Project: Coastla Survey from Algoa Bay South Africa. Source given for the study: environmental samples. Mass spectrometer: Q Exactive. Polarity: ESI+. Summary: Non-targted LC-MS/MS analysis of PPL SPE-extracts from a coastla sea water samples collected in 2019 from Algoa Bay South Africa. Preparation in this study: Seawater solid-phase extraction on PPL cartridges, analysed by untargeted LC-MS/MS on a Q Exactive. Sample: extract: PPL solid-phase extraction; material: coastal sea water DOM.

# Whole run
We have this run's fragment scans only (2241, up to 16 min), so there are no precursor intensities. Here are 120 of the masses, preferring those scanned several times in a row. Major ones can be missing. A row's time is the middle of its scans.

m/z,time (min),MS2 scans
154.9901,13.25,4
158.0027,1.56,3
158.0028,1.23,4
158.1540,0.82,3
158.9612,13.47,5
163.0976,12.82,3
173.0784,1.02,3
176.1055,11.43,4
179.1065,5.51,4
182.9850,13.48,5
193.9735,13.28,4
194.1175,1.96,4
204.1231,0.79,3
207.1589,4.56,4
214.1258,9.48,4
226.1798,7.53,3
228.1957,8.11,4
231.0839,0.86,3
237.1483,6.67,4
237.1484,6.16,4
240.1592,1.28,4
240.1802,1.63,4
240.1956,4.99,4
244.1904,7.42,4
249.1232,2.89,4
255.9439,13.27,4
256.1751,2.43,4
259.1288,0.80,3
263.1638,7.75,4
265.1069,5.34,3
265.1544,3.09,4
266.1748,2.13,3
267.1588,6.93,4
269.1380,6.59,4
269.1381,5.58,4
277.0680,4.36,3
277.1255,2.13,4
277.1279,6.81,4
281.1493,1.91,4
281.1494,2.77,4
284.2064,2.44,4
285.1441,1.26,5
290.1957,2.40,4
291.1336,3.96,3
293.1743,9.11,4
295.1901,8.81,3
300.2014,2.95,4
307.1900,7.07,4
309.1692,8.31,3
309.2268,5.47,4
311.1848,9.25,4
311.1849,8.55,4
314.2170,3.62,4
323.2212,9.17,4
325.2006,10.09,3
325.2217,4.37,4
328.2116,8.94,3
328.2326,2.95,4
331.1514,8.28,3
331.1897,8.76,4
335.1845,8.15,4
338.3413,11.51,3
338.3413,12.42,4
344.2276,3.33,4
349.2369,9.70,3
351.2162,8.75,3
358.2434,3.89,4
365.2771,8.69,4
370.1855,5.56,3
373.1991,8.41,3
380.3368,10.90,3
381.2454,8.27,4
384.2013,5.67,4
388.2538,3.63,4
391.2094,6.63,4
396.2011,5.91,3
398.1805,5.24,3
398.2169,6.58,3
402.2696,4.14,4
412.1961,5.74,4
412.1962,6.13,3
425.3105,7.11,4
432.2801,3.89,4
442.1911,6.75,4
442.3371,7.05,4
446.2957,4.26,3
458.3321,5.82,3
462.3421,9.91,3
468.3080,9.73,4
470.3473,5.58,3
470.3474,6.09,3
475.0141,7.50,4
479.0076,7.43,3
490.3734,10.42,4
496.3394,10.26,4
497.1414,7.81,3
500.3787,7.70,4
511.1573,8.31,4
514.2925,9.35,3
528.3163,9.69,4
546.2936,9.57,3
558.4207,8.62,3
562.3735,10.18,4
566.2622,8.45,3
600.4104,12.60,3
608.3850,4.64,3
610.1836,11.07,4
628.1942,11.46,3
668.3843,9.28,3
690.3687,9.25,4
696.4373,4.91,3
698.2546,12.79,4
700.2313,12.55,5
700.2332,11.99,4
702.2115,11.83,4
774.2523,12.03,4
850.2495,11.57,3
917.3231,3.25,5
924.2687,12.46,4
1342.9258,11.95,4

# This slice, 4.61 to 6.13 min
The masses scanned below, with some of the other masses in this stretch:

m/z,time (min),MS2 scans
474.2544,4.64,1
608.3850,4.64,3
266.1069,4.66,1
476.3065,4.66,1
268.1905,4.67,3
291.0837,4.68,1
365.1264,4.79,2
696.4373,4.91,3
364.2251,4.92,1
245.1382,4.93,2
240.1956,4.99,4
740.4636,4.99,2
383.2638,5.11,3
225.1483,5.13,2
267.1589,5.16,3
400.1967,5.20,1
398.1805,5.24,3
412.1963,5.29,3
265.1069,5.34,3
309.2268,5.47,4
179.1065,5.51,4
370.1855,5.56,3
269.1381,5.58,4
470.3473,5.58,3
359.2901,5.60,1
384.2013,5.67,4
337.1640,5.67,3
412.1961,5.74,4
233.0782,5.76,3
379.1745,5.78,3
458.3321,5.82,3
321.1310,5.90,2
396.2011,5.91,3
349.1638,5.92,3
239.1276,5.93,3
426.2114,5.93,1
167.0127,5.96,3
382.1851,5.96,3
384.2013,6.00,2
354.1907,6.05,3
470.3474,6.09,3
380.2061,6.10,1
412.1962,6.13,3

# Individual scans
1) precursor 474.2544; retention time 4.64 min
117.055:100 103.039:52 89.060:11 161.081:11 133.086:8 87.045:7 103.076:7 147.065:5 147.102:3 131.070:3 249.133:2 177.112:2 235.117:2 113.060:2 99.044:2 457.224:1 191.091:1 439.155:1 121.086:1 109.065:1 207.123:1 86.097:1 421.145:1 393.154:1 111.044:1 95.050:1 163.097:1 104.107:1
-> [M+NH4]+ of C19H36O12, probably COC(=O)COCCOCCOCCOCCOCCOCCOCCOCC(=O)O. (p = 0.72). Class: Carboxylic acids and derivatives.
Peak assignments: 87.045: C4H7O2+; 89.060: C4H9O2+; 103.039: C4H7O3+; 103.076: C5H11O2+; 117.055: C5H9O3+ from *CCOCC(=O)OC; 133.086: C6H13O3+; 147.065: C6H11O4+; 161.081: C7H13O4+ from *CCOCCOCC(=O)OC
Possible structures for C19H36O12 [M+NH4]+ (probability): COC(=O)COCCOCCOCCOCCOCCOCCOCCOCC(=O)O 72%; not listed 28%

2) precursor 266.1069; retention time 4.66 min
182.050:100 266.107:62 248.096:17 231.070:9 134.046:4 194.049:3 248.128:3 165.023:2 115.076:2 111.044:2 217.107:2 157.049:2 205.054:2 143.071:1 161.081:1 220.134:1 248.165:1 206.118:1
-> [M+H]+ of C11H15N5OS, probably CSc1nc(NCC=C(C)CO)c2[nH]cnc2n1. (p = 0.80).
Peak assignments: 182.050: C6H8N5S+ from *Nc1nc(SC)nc2nc[nH]c12; 231.070: C11H11N4S+ (H2O + NH3 lost); 248.096: C11H14N5S+ (H2O lost); 266.107: precursor
Possible structures for C11H15N5OS [M+H]+ (probability): CSc1nc(NCC=C(C)CO)c2[nH]cnc2n1 80%; not listed 20%

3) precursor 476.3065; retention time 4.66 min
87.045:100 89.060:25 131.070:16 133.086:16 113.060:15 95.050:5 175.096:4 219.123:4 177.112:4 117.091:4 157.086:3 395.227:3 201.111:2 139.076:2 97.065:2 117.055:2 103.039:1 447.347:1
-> Tentatively decaethylene glycol, OCCOCCOCCOCCOCCOCCOCCOCCOCCOCCO (C20H42O11, [M+NH4]+). (p = 0.56).
Peak assignments: 87.045: C4H7O2+; 89.060: C4H9O2+; 95.050: C6H7O+; 113.060: C6H9O2+; 131.070: C6H11O3+; 133.086: C6H13O3+; 175.096: C8H15O4+; 219.123: C10H19O5+
Possible structures for C20H42O11 [M+NH4]+ (probability): decaethylene glycol, OCCOCCOCCOCCOCCOCCOCCOCCOCCOCCO 56%; COC(COCCOCCOCCOCCOCCOCCOCCOCCO)OC 3%; not listed 41%

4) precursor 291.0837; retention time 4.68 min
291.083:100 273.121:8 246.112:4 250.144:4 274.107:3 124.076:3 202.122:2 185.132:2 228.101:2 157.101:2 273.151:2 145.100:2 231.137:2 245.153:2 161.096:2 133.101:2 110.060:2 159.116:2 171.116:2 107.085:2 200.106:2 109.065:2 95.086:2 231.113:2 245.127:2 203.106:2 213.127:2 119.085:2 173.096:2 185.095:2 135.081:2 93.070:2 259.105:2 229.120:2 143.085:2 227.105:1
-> By mass alone: 135.081 C9H11O+, 133.101 C10H13+, 124.076 C7H10NO+, 119.085 C9H11+, 110.060 C6H8NO+, 109.065 C7H9O+, 107.085 C8H11+, 95.086 C7H11+, 93.070 C7H9+.

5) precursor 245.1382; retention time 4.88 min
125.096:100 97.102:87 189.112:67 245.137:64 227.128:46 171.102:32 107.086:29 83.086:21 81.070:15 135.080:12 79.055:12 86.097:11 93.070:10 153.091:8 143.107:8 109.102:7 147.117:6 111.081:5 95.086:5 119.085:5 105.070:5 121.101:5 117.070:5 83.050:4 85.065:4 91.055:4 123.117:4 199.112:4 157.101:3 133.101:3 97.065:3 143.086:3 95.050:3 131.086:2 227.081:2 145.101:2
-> Mass differences fit H2O to 227.128, C6H10O5 to 83.086. By mass alone: 171.102 C9H15O3+, 143.107 C8H15O2+, 125.096 C8H13O+, 109.102 C8H13+, 107.086 C8H11+, 97.102 C7H13+, 93.070 C7H9+, 86.097 C5H12N+, 83.086 C6H11+, 81.070 C6H9+, 79.055 C6H7+.

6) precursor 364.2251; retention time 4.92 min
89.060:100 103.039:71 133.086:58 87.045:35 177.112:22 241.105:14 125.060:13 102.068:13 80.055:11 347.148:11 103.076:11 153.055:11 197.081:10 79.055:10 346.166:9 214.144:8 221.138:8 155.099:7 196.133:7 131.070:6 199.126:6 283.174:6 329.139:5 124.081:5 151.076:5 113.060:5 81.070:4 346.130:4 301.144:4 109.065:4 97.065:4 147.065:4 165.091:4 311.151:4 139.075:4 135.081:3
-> By mass alone: 153.055 C8H9O3+, 133.086 C6H13O3+, 131.070 C6H11O3+, 125.060 C7H9O2+, 103.076 C5H11O2+, 103.039 C4H7O3+, 89.060 C4H9O2+, 87.045 C4H7O2+, 79.055 C6H7+.

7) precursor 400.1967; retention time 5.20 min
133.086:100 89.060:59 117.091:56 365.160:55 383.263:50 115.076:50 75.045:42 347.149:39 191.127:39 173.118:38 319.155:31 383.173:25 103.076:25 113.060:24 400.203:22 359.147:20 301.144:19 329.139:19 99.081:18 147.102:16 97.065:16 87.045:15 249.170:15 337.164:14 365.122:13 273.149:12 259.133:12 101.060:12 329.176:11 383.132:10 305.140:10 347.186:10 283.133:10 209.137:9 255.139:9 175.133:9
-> C19H30NO8+; most likely C19H26O8 as [M+NH4]+. No structure assigned. A better scan would help confirm this. (p = 0.84).
Peak assignments: 75.045: C3H7O2+; 87.045: C4H7O2+; 89.060: C4H9O2+; 97.065: C6H9O+; 99.081: C6H11O+; 101.060: C5H9O2+; 103.076: C5H11O2+; 113.060: C6H9O2+; 115.076: C6H11O2+; 117.091: C6H13O2+; 133.086: C6H13O3+; 147.102: C7H15O3+; 173.118: C9H17O3+; 175.133: C9H19O3+; 191.127: C9H19O4+; 249.170: C12H25O5+; 255.139: C17H19O2+; 259.133: C16H19O3+; 273.149: C17H21O3+; 283.133: C18H19O3+; 301.144: C18H21O4+; 305.140: C17H21O5+; 319.155: C18H23O5+; 329.139: C19H21O5+; 337.164: C18H25O6+ (CH5NO2 lost); 347.149: C19H23O6+ (2 H2O + NH3 lost); 365.160: C19H25O7+ (H2O + NH3 lost)

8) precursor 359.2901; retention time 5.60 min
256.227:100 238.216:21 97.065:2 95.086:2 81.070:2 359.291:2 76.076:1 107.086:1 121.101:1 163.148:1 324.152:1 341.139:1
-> Ranked ion formulas (unconfirmed): C19H39N2O4+ 0.88. Top candidate: [M+H]+ of C19H38N2O4. If C19H39N2O4+: peaks explained: 256.227 C15H30NO2+, 238.216 C15H28NO+.

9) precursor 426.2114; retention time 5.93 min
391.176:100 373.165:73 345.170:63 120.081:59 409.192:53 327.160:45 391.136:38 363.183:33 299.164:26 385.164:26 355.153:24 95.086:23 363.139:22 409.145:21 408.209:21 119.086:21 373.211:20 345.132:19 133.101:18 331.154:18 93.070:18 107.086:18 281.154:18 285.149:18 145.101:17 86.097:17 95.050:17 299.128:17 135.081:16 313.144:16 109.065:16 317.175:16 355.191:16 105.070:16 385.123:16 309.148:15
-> Mass differences fit H2O + NH3 to 391.176. By mass alone: 145.101 C11H13+, 135.081 C9H11O+, 133.101 C10H13+, 120.081 C8H10N+, 119.086 C9H11+, 109.065 C7H9O+, 107.086 C8H11+, 105.070 C8H9+, 95.086 C7H11+, 95.050 C6H7O+, 93.070 C7H9+, 86.097 C5H12N+. Ranked ion formulas (unconfirmed): C21H32NO8+ 0.20.

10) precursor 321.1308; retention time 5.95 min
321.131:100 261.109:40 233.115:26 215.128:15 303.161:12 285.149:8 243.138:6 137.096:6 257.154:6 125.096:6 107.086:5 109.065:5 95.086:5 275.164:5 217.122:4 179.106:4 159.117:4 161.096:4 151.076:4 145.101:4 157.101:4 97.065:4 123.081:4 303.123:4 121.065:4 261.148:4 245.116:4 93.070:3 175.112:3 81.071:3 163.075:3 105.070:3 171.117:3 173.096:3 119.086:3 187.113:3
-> C15H22NaO6+; most likely C15H22O6 as [M+Na]+. No structure assigned. (p = 0.89).
Peak assignments: 81.071: C6H9+; 93.070: C7H9+; 95.086: C7H11+; 97.065: C6H9O+; 105.070: C8H9+; 107.086: C8H11+; 109.065: C7H9O+; 119.086: C9H11+; 121.065: C8H9O+; 123.081: C8H11O+; 125.096: C8H13O+; 137.096: C9H13O+; 145.101: C11H13+; 151.076: C9H11O2+; 157.101: C12H13+; 159.117: C12H15+; 161.096: C11H13O+; 163.075: C10H11O2+; 171.117: C13H15+; 173.096: C12H13O+; 175.112: C12H15O+; 179.106: C11H15O2+; 187.113: C13H15O+; 215.128: C11H19O4+; 217.122: C14H17O2+; 233.115: C12H18NaO3+ (C3H4O3 lost); 261.109: C13H18NaO4+ (C2H4O2 lost); 321.131: precursor

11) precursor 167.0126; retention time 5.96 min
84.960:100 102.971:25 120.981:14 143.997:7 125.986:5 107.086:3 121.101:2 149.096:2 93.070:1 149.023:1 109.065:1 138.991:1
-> Likely inorganic or metal-containing ion. (p = 0.80)

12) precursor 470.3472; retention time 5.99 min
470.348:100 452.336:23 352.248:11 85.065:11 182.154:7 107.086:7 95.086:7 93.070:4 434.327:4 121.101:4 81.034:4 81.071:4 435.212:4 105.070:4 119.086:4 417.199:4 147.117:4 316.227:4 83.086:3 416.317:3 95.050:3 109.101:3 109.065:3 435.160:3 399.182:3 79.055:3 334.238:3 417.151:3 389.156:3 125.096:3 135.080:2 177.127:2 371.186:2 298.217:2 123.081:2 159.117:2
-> [M+H]+ of C26H47NO6; a weak lead is CCCCC(O)C(O)C=CC=C(CCCCC1NC(C)CCCC1CC(=O)O)CC(O)CO or something close to it. (p = 0.51).
Peak assignments: 79.055: C6H7+; 81.034: C5H5O+; 81.071: C6H9+; 83.086: C6H11+; 85.065: C5H9O+; 93.070: C7H9+; 95.050: C6H7O+; 95.086: C7H11+; 105.070: C8H9+; 107.086: C8H11+; 109.065: C7H9O+; 109.101: C8H13+; 119.086: C9H11+; 121.101: C9H13+; 123.081: C8H11O+; 125.096: C8H13O+; 135.080: C9H11O+; 147.117: C11H15+; 159.117: C12H15+; 177.127: C12H17O+; 182.154: C11H20NO+; 352.248: C20H34NO4+; 416.317: C26H42NO3+ (3 H2O lost); 434.327: C26H44NO4+ (2 H2O lost); 452.336: C26H46NO5+ (H2O lost); 470.348: precursor
Possible structures for C26H47NO6 [M+H]+ (probability): CCCCC(O)C(O)C=CC=C(CCCCC1NC(C)CCCC1CC(=O)O)CC(O)CO 34%; not listed 66%

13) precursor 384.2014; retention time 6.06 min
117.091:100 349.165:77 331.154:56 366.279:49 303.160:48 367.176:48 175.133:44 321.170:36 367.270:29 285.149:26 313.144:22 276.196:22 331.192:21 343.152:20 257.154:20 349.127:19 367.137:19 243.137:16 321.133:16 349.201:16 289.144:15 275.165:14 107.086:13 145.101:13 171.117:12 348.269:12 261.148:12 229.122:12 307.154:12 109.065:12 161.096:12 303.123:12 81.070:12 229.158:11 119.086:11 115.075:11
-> The ion is C19H30NO7+. (p = 1.00).
Peak assignments: 81.070: C6H9+; 107.086: C8H11+; 109.065: C7H9O+; 115.075: C6H11O2+; 117.091: C6H13O2+; 119.086: C9H11+; 145.101: C11H13+; 161.096: C11H13O+; 171.117: C13H15+; 175.133: C9H19O3+; 229.158: C16H21O+; 257.154: C17H21O2+; 275.165: C17H23O3+; 276.196: C17H26NO2+; 285.149: C18H21O3+; 289.144: C17H21O4+; 303.123: C17H19O5+; 303.160: C18H23O4+; 307.154: C17H23O5+ (C2H7NO2 lost); 313.144: C19H21O4+; 321.133: C17H21O6+; 321.170: C18H25O5+ (CH5NO2 lost); 331.154: C19H23O5+ (2 H2O + NH3 lost); 349.165: C19H25O6+ (H2O + NH3 lost); 367.176: C19H27O7+ (NH3 lost)

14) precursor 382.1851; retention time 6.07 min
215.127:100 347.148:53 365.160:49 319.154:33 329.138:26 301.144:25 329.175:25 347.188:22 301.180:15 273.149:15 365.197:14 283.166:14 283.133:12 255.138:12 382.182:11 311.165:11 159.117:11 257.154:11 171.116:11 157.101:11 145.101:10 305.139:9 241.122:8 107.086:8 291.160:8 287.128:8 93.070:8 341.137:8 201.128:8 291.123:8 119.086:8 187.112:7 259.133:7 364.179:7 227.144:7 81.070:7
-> C19H28NO7+; most likely C19H24O7 as [M+NH4]+. No structure assigned. (p = 0.97).
Peak assignments: 81.070: C6H9+; 93.070: C7H9+; 107.086: C8H11+; 119.086: C9H11+; 145.101: C11H13+; 157.101: C12H13+; 159.117: C12H15+; 171.116: C13H15+; 187.112: C13H15O+; 201.128: C14H17O+; 215.127: C11H19O4+; 227.144: C16H19O+; 241.122: C16H17O2+; 255.138: C17H19O2+; 257.154: C17H21O2+; 259.133: C16H19O3+; 273.149: C17H21O3+; 283.133: C18H19O3+; 287.128: C17H19O4+; 291.123: C16H19O5+ (C3H9NO2 lost); 291.160: C17H23O4+ (C2H5NO3 lost); 301.144: C18H21O4+; 305.139: C17H21O5+ (C2H7NO2 lost); 319.154: C18H23O5+ (CH5NO2 lost); 329.138: C19H21O5+ (2 H2O + NH3 lost); 347.148: C19H23O6+ (H2O + NH3 lost); 365.160: C19H25O7+ (NH3 lost)

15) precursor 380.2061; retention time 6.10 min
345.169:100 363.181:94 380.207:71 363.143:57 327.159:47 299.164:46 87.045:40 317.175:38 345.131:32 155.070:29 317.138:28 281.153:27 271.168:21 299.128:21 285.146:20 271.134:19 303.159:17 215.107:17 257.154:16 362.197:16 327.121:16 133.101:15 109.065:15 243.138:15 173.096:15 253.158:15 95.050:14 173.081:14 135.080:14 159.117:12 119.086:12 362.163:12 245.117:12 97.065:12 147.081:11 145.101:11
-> C20H30NO6+; most likely C20H26O6 as [M+NH4]+. No structure assigned. (p = 0.94).
Peak assignments: 87.045: C4H7O2+; 95.050: C6H7O+; 97.065: C6H9O+; 109.065: C7H9O+; 119.086: C9H11+; 133.101: C10H13+; 135.080: C9H11O+; 145.101: C11H13+; 147.081: C10H11O+; 155.070: C8H11O3+; 159.117: C12H15+; 173.081: C8H13O4+; 173.096: C12H13O+; 215.107: C14H15O2+; 243.138: C16H19O2+; 245.117: C15H17O3+; 257.154: C17H21O2+; 271.134: C17H19O3+; 281.153: C19H21O2+; 299.128: C18H19O4+; 299.164: C19H23O3+; 303.159: C18H23O4+ (C2H7NO2 lost); 317.138: C18H21O5+; 317.175: C19H25O4+ (CH5NO2 lost); 327.159: C20H23O4+ (2 H2O + NH3 lost); 362.197: C20H28NO5+ (H2O lost); 363.181: C20H27O6+ (NH3 lost); 380.207: precursor

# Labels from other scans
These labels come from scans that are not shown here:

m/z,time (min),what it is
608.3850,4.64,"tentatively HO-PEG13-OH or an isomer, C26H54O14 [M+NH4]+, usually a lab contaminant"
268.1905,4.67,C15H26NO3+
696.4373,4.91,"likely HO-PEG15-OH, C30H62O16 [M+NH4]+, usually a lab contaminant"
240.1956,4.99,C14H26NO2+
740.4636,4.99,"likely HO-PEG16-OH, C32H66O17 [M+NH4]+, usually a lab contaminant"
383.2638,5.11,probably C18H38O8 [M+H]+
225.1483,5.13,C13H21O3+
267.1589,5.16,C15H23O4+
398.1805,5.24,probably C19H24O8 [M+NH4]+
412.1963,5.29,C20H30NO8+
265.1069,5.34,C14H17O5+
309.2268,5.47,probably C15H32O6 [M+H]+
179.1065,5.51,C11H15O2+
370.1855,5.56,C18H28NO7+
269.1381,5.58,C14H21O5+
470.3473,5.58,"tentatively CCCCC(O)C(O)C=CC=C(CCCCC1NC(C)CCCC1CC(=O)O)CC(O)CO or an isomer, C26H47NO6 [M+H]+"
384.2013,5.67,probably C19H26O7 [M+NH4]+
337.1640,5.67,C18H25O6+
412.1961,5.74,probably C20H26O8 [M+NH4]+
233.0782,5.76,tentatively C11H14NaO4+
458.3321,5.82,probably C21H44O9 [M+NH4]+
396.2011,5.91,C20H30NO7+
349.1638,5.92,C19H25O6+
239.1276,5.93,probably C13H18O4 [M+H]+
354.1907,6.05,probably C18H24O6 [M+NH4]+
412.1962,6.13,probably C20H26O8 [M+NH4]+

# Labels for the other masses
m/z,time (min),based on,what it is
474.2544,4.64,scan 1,"likely COC(=O)COCCOCCOCCOCCOCCOCCOCCOCC(=O)O, C19H36O12 [M+NH4]+, usually a lab contaminant"
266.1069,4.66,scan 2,"likely CSc1nc(NCC=C(C)CO)c2[nH]cnc2n1, C11H15N5OS [M+H]+"
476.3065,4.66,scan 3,"tentatively decaethylene glycol, C20H42O11 [M+NH4]+, usually a lab contaminant"
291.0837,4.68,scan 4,unassigned
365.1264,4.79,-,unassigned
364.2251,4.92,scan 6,unassigned
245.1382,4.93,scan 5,unassigned
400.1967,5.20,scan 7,probably C19H26O8 [M+NH4]+
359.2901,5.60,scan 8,unassigned
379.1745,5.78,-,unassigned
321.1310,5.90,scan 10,probably C15H22O6 [M+Na]+
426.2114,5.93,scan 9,unassigned
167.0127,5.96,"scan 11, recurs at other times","probably an inorganic or metal-containing ion (perhaps background, or a peak's tail)"
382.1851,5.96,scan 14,probably C19H24O7 [M+NH4]+
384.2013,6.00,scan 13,C19H30NO7+
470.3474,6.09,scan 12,"tentatively CCCCC(O)C(O)C=CC=C(CCCCC1NC(C)CCCC1CC(=O)O)CC(O)CO or an isomer, C26H47NO6 [M+H]+"
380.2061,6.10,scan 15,probably C20H26O6 [M+NH4]+